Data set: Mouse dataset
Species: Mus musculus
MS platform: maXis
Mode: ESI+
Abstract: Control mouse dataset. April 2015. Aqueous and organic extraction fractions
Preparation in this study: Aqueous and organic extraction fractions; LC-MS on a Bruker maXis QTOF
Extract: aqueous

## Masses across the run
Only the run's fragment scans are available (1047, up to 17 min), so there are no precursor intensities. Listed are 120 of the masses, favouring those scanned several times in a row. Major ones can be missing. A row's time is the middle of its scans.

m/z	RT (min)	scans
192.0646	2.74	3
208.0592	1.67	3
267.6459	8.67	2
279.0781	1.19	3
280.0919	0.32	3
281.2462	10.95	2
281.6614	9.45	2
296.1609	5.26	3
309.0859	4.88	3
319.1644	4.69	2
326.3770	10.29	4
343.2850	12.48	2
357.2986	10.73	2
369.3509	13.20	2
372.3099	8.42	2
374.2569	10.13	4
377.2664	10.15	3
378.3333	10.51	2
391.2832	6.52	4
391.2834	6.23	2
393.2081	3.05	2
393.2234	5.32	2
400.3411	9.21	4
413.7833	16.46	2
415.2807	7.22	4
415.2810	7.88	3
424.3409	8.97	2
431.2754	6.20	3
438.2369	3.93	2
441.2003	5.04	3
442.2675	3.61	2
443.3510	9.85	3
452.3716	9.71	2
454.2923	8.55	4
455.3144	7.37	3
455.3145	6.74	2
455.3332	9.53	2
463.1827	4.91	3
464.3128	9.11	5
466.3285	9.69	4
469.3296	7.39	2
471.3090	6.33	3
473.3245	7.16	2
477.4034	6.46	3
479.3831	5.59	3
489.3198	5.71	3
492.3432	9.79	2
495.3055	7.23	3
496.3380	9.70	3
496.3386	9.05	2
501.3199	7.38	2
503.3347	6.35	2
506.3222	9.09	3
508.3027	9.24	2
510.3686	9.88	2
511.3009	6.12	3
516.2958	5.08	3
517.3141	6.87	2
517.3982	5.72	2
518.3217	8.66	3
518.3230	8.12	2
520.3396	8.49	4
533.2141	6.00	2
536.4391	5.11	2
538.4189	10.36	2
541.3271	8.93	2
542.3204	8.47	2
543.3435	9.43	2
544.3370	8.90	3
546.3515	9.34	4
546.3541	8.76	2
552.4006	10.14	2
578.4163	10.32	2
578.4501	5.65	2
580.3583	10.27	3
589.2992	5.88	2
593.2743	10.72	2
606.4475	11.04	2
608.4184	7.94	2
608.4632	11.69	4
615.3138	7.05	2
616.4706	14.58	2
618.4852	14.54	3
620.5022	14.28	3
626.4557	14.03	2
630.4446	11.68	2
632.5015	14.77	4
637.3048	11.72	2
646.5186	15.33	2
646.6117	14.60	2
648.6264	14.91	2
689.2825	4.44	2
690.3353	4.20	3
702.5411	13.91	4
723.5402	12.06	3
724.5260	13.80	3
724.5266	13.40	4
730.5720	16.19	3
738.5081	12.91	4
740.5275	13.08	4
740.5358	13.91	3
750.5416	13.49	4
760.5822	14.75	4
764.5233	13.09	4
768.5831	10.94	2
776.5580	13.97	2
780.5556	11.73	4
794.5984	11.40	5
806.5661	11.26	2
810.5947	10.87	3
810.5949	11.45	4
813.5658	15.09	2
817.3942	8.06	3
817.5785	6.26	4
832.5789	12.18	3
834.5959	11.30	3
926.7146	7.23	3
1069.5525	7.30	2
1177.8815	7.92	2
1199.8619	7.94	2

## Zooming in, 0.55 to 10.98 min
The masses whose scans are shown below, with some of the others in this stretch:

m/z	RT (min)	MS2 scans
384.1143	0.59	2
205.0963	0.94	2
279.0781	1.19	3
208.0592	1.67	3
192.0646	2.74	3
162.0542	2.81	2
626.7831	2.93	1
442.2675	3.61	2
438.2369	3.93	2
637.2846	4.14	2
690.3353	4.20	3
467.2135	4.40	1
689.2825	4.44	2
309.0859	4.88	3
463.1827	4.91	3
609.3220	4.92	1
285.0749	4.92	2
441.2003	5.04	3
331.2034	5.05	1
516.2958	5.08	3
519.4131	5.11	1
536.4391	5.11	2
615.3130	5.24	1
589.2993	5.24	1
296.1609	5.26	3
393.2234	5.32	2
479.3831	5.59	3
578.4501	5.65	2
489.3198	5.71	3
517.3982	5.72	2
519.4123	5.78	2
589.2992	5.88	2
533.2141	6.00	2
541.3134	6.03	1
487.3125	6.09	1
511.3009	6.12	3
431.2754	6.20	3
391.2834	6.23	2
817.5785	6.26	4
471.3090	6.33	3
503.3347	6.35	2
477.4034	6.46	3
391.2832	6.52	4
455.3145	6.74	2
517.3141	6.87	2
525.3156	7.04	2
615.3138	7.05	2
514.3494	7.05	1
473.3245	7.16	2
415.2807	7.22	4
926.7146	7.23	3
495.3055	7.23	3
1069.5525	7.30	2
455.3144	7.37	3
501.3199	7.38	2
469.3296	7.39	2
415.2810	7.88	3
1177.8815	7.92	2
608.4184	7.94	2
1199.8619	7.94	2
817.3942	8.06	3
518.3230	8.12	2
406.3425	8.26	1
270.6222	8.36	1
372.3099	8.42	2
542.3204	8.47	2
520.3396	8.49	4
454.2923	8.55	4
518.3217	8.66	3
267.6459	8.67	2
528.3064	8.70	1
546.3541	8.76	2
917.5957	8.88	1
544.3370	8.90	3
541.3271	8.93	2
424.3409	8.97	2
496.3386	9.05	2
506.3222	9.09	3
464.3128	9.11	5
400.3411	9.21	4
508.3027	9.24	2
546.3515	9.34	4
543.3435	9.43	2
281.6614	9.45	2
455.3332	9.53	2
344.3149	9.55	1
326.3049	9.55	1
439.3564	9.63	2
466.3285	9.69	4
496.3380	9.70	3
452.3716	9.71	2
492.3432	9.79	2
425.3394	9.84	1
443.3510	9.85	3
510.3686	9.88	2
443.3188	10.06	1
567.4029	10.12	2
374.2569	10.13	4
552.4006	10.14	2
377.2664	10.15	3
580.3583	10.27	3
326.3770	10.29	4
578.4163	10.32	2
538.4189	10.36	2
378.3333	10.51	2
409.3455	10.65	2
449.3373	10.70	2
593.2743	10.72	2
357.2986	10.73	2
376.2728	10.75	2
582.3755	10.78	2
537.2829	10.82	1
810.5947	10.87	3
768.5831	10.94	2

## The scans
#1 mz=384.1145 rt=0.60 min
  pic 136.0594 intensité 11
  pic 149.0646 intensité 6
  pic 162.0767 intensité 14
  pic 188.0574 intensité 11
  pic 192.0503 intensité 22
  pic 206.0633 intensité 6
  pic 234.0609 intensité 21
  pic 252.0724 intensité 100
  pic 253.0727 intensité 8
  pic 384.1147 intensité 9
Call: [M+H]+ of C14H17N5O8. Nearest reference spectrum S-N6-succinyladenosine, O=C(O)CC(Nc1ncnc2c1ncn2C1OC(CO)C(O)C1O)C(=O)O; the fit is partial, so an isomer is as likely. Belongs to Nucleosides, nucleotides, and analogues / Purine nucleosides.
Peak assignments: 136.0594 C4H10NO4+; 162.0767 C7H8N5+; 188.0574 C10H8N2O2+•; 252.0724 C9H10N5O4+; 384.1147 C14H18N5O8+ precursor

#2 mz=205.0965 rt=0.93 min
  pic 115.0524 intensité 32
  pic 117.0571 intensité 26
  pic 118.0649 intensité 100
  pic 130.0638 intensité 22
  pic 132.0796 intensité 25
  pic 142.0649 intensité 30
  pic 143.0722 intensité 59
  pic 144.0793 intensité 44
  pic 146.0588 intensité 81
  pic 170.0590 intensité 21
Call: [M+H]+, C11H12N2O2, NC(Cc1c[nH]c2ccccc12)C(=O)O, Tryptophan [level 2]. Compound class: Indoles and derivatives.
Peak assignments: 117.0571 C8H7N+•; 118.0649 C8H8N+ (C3H5NO2 lost); 130.0638 C9H8N+ indolylmethyl (quinolinium); 132.0796 C9H10N+ (C2H3NO2 lost); 142.0649 C10H8N+ (CH5NO2 lost); 143.0722 C10H9N+•; 144.0793 C10H10N+ (CH3NO2 lost); 146.0588 C9H8NO+ (C2H5NO lost); 170.0590 C11H8NO+ (H2O + NH3 lost)

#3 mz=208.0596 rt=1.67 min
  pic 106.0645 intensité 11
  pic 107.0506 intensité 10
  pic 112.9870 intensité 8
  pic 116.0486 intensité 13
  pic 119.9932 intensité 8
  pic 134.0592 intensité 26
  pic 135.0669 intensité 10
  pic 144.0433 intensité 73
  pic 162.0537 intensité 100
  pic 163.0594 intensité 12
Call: Composition C10H10NO4+; not identified further. (p = 0.98).
Peak assignments: 106.0645 C7H8N+; 112.9870 C4HO4+ (C6H9N lost); 116.0486 C8H6N+ (C2H4O4 lost); 134.0592 C8H8NO+ (C2H2O3 lost); 144.0433 C9H6NO+ (CH2O2 + H2O lost); 162.0537 C9H8NO2+ (CH2O2 lost)

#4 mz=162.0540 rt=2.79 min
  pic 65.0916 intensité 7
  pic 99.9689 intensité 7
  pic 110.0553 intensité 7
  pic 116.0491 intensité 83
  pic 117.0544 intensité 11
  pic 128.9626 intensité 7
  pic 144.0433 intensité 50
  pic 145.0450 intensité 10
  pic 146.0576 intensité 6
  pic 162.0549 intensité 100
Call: C9H8NO2+; most likely C9H7NO2 as [M+H]+. No structure assigned. (p = 1.00).
Peak assignments: 116.0491 C8H6N+ (CH2O2 lost); 144.0433 C9H6NO+ (H2O lost); 162.0549 C9H8NO2+ precursor
Ranked candidates for C9H7NO2 [M+H]+: 0.11 2,8-Quinolinediol, O=c1ccc2cccc(O)c2[nH]1; 0.89 not listed

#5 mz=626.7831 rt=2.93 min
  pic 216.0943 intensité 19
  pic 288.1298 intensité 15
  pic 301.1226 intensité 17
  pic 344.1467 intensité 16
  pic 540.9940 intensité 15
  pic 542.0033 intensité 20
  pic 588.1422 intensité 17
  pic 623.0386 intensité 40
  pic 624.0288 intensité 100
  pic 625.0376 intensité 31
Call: Not annotated.

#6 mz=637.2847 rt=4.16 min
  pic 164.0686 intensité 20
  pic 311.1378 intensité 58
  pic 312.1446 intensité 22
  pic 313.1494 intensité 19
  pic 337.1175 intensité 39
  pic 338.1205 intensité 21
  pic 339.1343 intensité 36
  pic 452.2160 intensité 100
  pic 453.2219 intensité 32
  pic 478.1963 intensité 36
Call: C33H41N4O9+; most likely C33H40N4O9 as [M+H]+. No structure assigned. (p = 0.91).
Peak assignments: 164.0686 C7H8N4O+•; 311.1378 C18H19N2O3+; 312.1446 C18H20N2O3+•; 337.1175 C19H17N2O4+; 452.2160 C25H30N3O5+; 478.1963 C26H28N3O6+
Ranked candidates for C33H40N4O9 [M+H]+: 0.06 CC1=C(CCC(=O)O)C(=Cc2[nH]c(CC3NC(=O)C(C(O)CO)=C3C)c(C)c2CCC(=O)O)N=C1C=C1NC(=O)C(C)=C1CCO (in silico); 0.04 Cc1c(C=O)[nH]c(Cc2[nH]c3c(c2C)C(=O)C(C(=O)O)C3c2[nH]c(CC3NC(=O)C(CO)C3C)c(C)c2CCC(=O)O)c1CCO (in silico); 0.90 not listed

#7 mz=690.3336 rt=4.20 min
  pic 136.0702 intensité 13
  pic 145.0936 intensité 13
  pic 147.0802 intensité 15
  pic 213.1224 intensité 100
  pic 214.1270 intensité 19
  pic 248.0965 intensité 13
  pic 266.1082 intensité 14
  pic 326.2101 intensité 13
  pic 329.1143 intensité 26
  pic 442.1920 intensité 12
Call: No annotation.

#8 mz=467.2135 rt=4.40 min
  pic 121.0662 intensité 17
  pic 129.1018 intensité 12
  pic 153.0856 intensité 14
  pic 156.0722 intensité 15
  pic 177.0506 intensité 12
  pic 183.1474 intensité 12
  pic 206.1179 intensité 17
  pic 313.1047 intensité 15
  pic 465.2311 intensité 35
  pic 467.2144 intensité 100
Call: Tentative composition C24H32N2NaO6+. Another ion of the same compound would help confirm this.

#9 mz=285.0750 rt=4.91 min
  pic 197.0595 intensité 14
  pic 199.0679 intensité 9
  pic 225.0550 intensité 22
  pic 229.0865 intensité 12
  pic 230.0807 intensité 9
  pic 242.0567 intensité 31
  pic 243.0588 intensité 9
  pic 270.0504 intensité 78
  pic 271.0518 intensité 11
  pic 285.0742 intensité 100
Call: Composition C16H13O5+; not identified further. (p = 1.00).
Peak assignments: 197.0595 C13H9O2+ (C3H4O3 lost); 242.0567 C14H10O4+•; 270.0504 C15H10O5+•; 285.0742 C16H13O5+ precursor

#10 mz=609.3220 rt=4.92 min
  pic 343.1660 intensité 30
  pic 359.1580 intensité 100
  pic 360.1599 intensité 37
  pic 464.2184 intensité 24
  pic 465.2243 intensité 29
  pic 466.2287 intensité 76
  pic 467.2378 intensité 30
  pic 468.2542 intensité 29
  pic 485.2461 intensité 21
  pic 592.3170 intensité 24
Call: Unassigned.

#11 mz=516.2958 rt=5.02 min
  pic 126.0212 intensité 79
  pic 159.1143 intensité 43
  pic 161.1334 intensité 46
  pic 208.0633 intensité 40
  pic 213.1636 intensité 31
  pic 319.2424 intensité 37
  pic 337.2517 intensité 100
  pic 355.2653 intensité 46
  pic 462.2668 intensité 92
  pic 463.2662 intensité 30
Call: C26H46NO7S+; most likely C26H45NO7S as [M+H]+. No structure assigned. (p = 0.93). Class: Steroids and steroid derivatives.
Peak assignments: 126.0212 C2H8NO3S+; 208.0633 C7H14NO4S+; 213.1636 C16H21+; 337.2517 C24H33O+; 355.2653 C21H39O2S+; 462.2668 C26H40NO4S+ (3 H2O lost)

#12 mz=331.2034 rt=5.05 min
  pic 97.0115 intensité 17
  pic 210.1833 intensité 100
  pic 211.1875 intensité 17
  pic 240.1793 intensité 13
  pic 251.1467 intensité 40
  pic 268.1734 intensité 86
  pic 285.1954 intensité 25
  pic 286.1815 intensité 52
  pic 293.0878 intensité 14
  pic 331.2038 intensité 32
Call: Composition C16H31N2O3S+; not identified further. This scan alone may not settle the call.

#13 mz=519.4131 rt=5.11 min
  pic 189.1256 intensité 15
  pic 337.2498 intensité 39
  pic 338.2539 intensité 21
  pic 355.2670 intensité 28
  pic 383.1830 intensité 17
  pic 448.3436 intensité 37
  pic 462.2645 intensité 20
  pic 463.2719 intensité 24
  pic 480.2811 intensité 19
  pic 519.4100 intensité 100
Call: Tentative composition C31H55N2O4+. Another ion of the same compound would help confirm this.

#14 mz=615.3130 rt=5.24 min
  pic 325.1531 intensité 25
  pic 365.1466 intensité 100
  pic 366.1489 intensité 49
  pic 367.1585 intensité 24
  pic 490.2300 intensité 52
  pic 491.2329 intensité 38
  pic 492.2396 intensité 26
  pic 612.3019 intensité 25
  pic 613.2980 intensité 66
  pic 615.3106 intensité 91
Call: [M+Na]+ of C33H44N4O6; best candidate, uncertain: Urobilinogen, CCC1=C(C)C(Cc2[nH]c(Cc3[nH]c(CC4NC(=O)C(C)=C4CC)c(C)c3CCC(=O)O)c(CCC(=O)O)c2C)NC1=O. (p = 0.56). Class: Tetrapyrroles and derivatives.
Peak assignments: 491.2329 C32H31N2O3+; 492.2396 C32H32N2O3+•; 615.3106 C33H44N4NaO6+ precursor
Ranked candidates for C33H44N4O6 [M+Na]+: 0.56 Urobilinogen, CCC1=C(C)C(Cc2[nH]c(Cc3[nH]c(CC4NC(=O)C(C)=C4CC)c(C)c3CCC(=O)O)c(CCC(=O)O)c2C)NC1=O; 0.05 CCC1=C(C)C(Cc2[nH]c(Cc3[nH]c(CC4NC(=O)C(CC)=C4C)c(C)c3CCC(=O)O)c(CCC(=O)O)c2C)NC1=O; 0.39 not listed

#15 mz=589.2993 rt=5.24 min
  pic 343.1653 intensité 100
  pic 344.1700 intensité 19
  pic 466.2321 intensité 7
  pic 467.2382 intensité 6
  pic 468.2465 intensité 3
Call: [M+H]+ of C33H40N4O6; best candidate, uncertain: C=CC1=C(C)C(CC2=NC(=Cc3[nH]c(CC4NC(=O)C(C)=C4CC)c(C)c3CCC(=O)O)C(CCC(=O)O)=C2C)NC1=O. (p = 0.55). Class: Tetrapyrroles and derivatives.
Peak assignments: 343.1653 C19H23N2O4+; 466.2321 C26H32N3O5+
Ranked candidates for C33H40N4O6 [M+H]+: 0.55 C=CC1=C(C)C(CC2=NC(=Cc3[nH]c(CC4NC(=O)C(C)=C4CC)c(C)c3CCC(=O)O)C(CCC(=O)O)=C2C)NC1=O; 0.45 not listed

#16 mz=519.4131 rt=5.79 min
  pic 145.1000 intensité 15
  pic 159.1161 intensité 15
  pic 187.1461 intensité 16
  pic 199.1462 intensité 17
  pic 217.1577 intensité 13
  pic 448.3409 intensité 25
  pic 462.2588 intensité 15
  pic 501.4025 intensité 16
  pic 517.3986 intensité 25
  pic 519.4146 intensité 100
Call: Formula only (level 4): C31H54N2O4, [M+H]+.
Peak assignments: 145.1000 C11H13+; 159.1161 C12H15+; 199.1462 C15H19+; 217.1577 C15H21O+; 448.3409 C27H46NO4+ (C4H9N lost); 501.4025 C31H53N2O3+ (H2O lost); 519.4146 C31H55N2O4+ precursor

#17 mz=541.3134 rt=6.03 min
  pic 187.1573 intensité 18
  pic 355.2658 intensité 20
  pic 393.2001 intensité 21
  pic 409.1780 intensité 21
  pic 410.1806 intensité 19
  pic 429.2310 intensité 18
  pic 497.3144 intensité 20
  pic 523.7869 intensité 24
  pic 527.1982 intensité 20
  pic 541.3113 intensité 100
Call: Tentative composition C30H46NaO7+. Another ion of the same compound would help confirm this. Some main peaks are unassigned, so the spectrum may be mixed.

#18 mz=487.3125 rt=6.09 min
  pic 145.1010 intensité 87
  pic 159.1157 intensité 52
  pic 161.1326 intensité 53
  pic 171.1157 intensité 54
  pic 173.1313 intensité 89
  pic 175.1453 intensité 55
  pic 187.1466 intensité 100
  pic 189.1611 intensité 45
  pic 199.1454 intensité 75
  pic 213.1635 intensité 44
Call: Low-mass fragments fit 173.1313 C13H17+, 171.1157 C13H15+, 161.1326 C12H17+, 159.1157 C12H15+, 145.1010 C11H13+.

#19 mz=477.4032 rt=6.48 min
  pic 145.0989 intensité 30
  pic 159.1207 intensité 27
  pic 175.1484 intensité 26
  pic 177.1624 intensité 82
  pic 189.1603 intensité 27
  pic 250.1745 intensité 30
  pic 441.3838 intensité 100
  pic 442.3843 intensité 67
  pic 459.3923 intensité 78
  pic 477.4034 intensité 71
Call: Composition C29H53N2O3+; not identified further. This scan alone may not settle the call.

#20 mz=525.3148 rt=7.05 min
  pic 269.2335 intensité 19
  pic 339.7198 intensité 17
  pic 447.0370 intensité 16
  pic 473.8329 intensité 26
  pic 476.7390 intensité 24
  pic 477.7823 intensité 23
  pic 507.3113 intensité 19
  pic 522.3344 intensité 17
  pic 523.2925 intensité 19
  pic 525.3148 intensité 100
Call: Tentative composition C30H46NaO6+. Another ion of the same compound would help confirm this. Some main peaks are unassigned, so the spectrum may be mixed.

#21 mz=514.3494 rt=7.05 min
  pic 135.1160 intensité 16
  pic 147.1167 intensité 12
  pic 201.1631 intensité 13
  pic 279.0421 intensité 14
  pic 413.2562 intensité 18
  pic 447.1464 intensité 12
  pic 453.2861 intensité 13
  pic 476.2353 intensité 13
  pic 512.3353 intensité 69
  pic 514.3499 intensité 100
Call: Low-mass fragments fit 147.1167 C11H15+, 135.1160 C10H15+.

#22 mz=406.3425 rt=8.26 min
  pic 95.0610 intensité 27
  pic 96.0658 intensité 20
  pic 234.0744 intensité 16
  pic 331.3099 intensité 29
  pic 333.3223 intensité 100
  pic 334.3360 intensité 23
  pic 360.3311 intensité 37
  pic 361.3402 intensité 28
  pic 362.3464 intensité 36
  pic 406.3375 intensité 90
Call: Losses from the precursor: C2H5NO2 to 331.3099.

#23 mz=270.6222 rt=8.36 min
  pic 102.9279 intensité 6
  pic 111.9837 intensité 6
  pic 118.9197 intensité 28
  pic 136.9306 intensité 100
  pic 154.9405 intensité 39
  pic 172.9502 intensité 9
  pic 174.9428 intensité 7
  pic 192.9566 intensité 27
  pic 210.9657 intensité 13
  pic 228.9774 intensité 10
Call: Likely inorganic or metal-containing ion. (p = 0.65)

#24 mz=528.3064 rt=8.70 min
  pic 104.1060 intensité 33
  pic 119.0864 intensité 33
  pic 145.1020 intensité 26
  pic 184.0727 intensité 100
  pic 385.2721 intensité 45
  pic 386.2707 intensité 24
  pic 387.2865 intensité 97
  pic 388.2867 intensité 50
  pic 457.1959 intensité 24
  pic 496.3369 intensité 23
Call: Tentative composition C27H47NO7P+. (p = 0.83). Class: Glycerophospholipids.
Peak assignments: 104.1060 C5H14NO+; 385.2721 C25H37O3+; 387.2865 C25H39O3+

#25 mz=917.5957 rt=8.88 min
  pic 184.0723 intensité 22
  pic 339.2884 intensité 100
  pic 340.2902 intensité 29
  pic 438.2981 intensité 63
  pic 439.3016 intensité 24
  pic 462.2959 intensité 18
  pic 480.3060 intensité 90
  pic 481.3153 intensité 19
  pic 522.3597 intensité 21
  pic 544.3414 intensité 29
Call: Unknown.

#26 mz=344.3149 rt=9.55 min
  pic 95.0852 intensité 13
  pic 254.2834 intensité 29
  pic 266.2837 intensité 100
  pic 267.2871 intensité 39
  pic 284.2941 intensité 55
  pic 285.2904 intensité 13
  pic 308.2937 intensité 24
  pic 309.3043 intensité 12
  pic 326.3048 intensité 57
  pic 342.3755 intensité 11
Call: A weak lead: Cer 20:0;O2, C20H41NO3, [M+H]+. (p = 0.58).
Peak assignments: 95.0852 C7H11+; 254.2834 C17H36N+ (C3H6O3 lost); 266.2837 C18H36N+ (C2H6O3 lost); 284.2941 C18H38NO+ (C2H4O2 lost); 308.2937 C20H38NO+ (2 H2O lost); 326.3048 C20H40NO2+ (H2O lost)

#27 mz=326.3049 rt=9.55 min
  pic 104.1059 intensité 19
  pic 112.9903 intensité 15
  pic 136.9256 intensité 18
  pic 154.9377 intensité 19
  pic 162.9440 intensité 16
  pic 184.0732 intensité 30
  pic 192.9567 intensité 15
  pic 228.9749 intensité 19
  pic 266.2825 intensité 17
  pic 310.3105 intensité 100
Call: Composition C20H40NO2+; not identified further. Some main peaks are unassigned, so the spectrum may be mixed.

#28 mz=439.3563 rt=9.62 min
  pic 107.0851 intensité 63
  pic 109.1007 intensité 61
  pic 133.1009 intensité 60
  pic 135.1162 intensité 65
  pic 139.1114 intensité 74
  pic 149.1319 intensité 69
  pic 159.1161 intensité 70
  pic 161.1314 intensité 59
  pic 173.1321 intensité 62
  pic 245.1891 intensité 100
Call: Composition C30H47O2+; not identified further. (p = 0.99). Class: Prenol lipids.
Peak assignments: 107.0851 C8H11+; 109.1007 C8H13+; 133.1009 C10H13+; 135.1162 C10H15+; 139.1114 C9H15O+; 149.1319 C11H17+; 159.1161 C12H15+; 161.1314 C12H17+; 173.1321 C13H17+; 245.1891 C17H25O+

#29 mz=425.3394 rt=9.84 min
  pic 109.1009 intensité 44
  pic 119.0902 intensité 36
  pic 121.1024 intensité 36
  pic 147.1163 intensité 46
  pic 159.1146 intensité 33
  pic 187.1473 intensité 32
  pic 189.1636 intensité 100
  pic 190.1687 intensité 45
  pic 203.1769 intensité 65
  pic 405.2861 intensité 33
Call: Tentative composition C29H45O2+.

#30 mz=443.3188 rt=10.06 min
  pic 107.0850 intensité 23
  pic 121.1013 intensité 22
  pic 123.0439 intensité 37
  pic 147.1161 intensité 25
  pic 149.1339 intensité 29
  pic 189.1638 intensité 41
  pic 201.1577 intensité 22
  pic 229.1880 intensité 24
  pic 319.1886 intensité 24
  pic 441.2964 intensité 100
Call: Low-mass fragments fit 147.1161 C11H15+, 123.0439 C7H7O2+, 121.1013 C9H13+, 107.0850 C8H11+.

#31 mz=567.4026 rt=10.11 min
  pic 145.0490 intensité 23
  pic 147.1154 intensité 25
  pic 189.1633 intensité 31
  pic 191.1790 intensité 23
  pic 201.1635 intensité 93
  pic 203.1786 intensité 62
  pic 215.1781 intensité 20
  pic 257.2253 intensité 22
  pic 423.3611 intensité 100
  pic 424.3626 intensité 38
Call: Tentative composition C36H55O5+. (p = 0.88).
Peak assignments: 145.0490 C6H9O4+; 147.1154 C11H15+; 189.1633 C14H21+; 191.1790 C14H23+; 201.1635 C15H21+; 203.1786 C15H23+; 215.1781 C16H23+; 257.2253 C19H29+; 423.3611 C30H47O+
Ranked candidates for C36H56O6 [M+H-H2O]+: 0.14 CC1=C(O)C(=O)CC(OC2CC(C)(C)CC3C4=CCC5C6(C)CCC(O)C(C)(CO)C6CCC5(C)C4(C)CCC23C)O1; 0.86 not listed

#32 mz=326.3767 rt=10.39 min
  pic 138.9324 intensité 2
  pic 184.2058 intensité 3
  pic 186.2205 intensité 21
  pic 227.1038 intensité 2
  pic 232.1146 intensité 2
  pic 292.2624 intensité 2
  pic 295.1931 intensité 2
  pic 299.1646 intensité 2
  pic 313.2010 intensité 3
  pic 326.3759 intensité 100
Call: [M]+ of C22H48N; a weak lead is Didecyl-dimethylammonium, CCCCCCCCCC[N+](C)(C)CCCCCCCCCC or something close to it. (p = 0.58). Class: Organonitrogen compounds.
Peak assignments: 184.2058 C12H26N+; 186.2205 C12H28N+; 326.3759 C22H48N+ precursor

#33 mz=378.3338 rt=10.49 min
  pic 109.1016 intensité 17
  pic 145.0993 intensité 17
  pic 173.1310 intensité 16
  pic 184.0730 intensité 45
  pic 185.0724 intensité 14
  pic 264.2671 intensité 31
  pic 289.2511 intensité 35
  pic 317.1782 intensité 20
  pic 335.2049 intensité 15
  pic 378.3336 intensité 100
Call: Low-mass fragments fit 173.1310 C13H17+.

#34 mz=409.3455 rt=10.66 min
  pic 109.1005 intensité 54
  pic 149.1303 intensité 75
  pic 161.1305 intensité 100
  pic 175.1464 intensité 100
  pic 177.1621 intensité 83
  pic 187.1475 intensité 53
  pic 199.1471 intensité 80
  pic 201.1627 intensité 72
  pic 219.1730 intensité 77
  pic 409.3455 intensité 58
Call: Composition C29H45O+; not identified further.

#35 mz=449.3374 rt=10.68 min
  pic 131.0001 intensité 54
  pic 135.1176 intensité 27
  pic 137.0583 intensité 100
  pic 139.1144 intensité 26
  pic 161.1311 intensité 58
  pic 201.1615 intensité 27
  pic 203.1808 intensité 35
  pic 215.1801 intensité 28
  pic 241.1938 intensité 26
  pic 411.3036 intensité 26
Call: Composition C29H46NaO2+; not identified further. Another ion of the same compound would help confirm this.

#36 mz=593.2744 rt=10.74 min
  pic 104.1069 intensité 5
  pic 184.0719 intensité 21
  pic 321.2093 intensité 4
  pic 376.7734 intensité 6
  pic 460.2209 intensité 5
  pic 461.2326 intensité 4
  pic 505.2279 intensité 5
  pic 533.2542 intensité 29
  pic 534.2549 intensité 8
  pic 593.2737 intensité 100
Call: Losses from the precursor: C2H4O2 to 533.2542, C5H8O4 to 461.2326. Low-mass fragments fit 104.1069 C5H14NO+. Possible markers: 104.1069 (choline).

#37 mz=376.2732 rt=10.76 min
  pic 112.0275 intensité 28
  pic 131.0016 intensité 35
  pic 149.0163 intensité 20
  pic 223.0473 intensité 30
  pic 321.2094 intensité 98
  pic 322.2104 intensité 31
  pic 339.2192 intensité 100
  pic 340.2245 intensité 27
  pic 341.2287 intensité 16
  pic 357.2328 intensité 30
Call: No confident match or formula.

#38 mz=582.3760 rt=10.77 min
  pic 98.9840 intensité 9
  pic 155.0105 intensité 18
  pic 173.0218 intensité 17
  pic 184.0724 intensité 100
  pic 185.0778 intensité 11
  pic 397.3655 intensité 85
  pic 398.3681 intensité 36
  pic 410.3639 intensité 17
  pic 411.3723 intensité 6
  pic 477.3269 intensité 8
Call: Likely the lipid LPS 22:0 (C28H56NO9P, [M+H]+). This scan alone may not settle the call. (p = 0.71).
Peak assignments: 98.9840 H4O4P+; 155.0105 C3H8O5P+; 397.3655 C25H49O3+

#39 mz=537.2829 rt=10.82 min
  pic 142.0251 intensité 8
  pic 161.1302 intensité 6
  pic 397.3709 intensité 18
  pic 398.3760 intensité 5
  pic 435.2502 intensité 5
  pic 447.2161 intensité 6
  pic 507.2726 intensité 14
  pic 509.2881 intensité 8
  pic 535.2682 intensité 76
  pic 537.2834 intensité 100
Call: Losses from the precursor: CH2O to 507.2726. Candidate ion formulas, none certain: C27H46NaO7S+ 0.10.

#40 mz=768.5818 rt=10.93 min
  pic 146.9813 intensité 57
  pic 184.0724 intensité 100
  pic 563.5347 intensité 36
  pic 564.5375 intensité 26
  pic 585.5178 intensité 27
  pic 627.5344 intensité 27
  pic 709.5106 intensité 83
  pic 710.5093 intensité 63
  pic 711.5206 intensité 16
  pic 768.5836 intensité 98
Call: Losses from the precursor: C3H9N to 709.5106. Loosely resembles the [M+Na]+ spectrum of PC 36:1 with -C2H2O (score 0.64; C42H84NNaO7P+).

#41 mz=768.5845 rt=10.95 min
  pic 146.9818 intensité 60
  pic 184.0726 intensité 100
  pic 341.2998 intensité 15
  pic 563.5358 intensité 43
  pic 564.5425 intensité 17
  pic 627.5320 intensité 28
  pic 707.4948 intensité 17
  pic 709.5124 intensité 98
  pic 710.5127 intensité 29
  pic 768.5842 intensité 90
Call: Losses from the precursor: C3H9N to 709.5124. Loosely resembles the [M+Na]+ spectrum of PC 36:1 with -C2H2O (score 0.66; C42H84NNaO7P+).

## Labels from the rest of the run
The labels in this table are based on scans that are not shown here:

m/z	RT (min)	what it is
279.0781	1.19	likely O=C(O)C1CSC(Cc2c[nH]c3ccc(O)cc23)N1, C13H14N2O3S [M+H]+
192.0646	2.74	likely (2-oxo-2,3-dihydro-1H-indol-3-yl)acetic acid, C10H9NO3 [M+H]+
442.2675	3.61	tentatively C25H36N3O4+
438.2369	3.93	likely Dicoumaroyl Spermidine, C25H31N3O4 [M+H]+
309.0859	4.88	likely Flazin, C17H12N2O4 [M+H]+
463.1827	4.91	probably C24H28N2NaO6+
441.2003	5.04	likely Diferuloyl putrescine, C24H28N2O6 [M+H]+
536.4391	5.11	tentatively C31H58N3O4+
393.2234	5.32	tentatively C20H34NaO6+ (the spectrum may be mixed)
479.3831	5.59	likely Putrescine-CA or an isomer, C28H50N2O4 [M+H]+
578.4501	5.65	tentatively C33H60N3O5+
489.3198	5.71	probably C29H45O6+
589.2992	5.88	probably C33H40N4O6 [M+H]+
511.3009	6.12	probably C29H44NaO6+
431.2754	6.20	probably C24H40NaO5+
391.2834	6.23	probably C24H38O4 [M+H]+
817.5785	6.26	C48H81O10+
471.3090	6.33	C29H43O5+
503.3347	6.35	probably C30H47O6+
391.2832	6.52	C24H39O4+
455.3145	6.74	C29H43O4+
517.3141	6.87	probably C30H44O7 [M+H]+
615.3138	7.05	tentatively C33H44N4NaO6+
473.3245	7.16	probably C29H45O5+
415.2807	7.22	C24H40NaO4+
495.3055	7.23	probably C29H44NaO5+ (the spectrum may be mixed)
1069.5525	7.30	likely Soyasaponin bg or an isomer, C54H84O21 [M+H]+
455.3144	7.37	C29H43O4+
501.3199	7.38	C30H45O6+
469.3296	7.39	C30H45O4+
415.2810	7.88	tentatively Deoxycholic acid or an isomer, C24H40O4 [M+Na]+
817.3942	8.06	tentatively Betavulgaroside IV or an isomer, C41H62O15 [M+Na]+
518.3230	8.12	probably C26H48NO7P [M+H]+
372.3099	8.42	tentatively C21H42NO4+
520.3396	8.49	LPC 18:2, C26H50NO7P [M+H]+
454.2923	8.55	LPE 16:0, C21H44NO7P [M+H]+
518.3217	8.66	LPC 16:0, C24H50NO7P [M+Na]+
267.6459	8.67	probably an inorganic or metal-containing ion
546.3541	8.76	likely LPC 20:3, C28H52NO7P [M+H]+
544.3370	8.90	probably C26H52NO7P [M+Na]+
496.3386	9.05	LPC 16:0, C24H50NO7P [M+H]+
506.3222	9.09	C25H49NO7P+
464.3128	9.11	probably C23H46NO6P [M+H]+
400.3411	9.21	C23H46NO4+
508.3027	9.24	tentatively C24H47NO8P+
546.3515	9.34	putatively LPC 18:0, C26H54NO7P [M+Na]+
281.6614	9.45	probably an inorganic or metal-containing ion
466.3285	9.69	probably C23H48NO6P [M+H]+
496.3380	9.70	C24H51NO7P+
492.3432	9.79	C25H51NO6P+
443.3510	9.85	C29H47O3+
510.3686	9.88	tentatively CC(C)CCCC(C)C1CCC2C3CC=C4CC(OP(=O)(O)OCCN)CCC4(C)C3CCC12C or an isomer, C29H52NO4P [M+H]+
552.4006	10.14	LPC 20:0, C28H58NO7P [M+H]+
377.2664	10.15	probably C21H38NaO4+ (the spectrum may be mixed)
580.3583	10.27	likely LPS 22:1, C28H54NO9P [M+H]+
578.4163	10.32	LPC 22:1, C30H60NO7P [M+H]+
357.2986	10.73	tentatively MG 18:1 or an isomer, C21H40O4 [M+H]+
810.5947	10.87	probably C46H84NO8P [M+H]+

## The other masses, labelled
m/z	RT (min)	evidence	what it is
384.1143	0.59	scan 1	tentatively S-N6-succinyladenosine or an isomer, C14H17N5O8 [M+H]+
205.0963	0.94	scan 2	putatively Tryptophan, C11H12N2O2 [M+H]+
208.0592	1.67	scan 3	C10H10NO4+
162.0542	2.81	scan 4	probably C9H7NO2 [M+H]+
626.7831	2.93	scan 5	no label
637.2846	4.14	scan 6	probably C33H40N4O9 [M+H]+
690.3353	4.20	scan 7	no label
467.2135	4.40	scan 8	tentatively C24H32N2NaO6+
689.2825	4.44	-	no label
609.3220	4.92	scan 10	no label
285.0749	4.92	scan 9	C16H13O5+
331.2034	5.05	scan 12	probably C16H31N2O3S+
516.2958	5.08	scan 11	probably C26H45NO7S [M+H]+
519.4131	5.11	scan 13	tentatively C31H55N2O4+
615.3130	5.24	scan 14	tentatively Urobilinogen, C33H44N4O6 [M+Na]+
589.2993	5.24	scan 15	tentatively C=CC1=C(C)C(CC2=NC(=Cc3[nH]c(CC4NC(=O)C(C)=C4CC)c(C)c3CCC(=O)O)C(CCC(=O)O)=C2C)NC1=O, C33H40N4O6 [M+H]+
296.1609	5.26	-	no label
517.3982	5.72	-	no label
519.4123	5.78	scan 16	probably C31H54N2O4 [M+H]+
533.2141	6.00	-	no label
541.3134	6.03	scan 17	tentatively C30H46NaO7+ (the spectrum may be mixed)
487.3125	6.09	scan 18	no label
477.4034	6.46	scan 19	probably C29H53N2O3+
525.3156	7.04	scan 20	tentatively C30H46NaO6+ (the spectrum may be mixed)
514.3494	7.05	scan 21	no label
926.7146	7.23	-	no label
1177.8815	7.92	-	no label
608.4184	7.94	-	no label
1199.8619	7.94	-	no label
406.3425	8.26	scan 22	no label
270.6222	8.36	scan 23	probably an inorganic or metal-containing ion
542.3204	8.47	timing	probably [M+Na]+ of the molecule that gives 520.3396 (LPC 18:2)
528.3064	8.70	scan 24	tentatively C27H47NO7P+
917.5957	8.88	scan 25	no label
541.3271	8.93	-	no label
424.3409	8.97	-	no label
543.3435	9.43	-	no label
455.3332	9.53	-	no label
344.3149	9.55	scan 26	tentatively Cer 20:0;O2, C20H41NO3 [M+H]+
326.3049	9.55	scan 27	probably C20H40NO2+ (the spectrum may be mixed)
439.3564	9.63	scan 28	C30H47O2+
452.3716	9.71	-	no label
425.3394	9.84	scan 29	tentatively C29H45O2+
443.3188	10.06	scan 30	no label
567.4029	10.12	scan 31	tentatively C36H55O5+
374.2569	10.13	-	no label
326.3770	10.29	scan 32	tentatively Didecyl-dimethylammonium or an isomer, C22H48N [M]+, usually a lab contaminant
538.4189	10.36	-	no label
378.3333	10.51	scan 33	no label
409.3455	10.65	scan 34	probably C29H45O+
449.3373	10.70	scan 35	probably C29H46NaO2+
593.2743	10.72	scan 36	no label
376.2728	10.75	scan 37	no label
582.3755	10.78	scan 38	likely LPS 22:0, C28H56NO9P [M+H]+
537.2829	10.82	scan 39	no label
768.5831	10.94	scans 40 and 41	no label

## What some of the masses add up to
- At 8.49 min, 2 masses probably come from one molecule, LPC 18:2 (C26H50NO7P): 520.3396 [M+H]+ and 542.3204 [M+Na]+.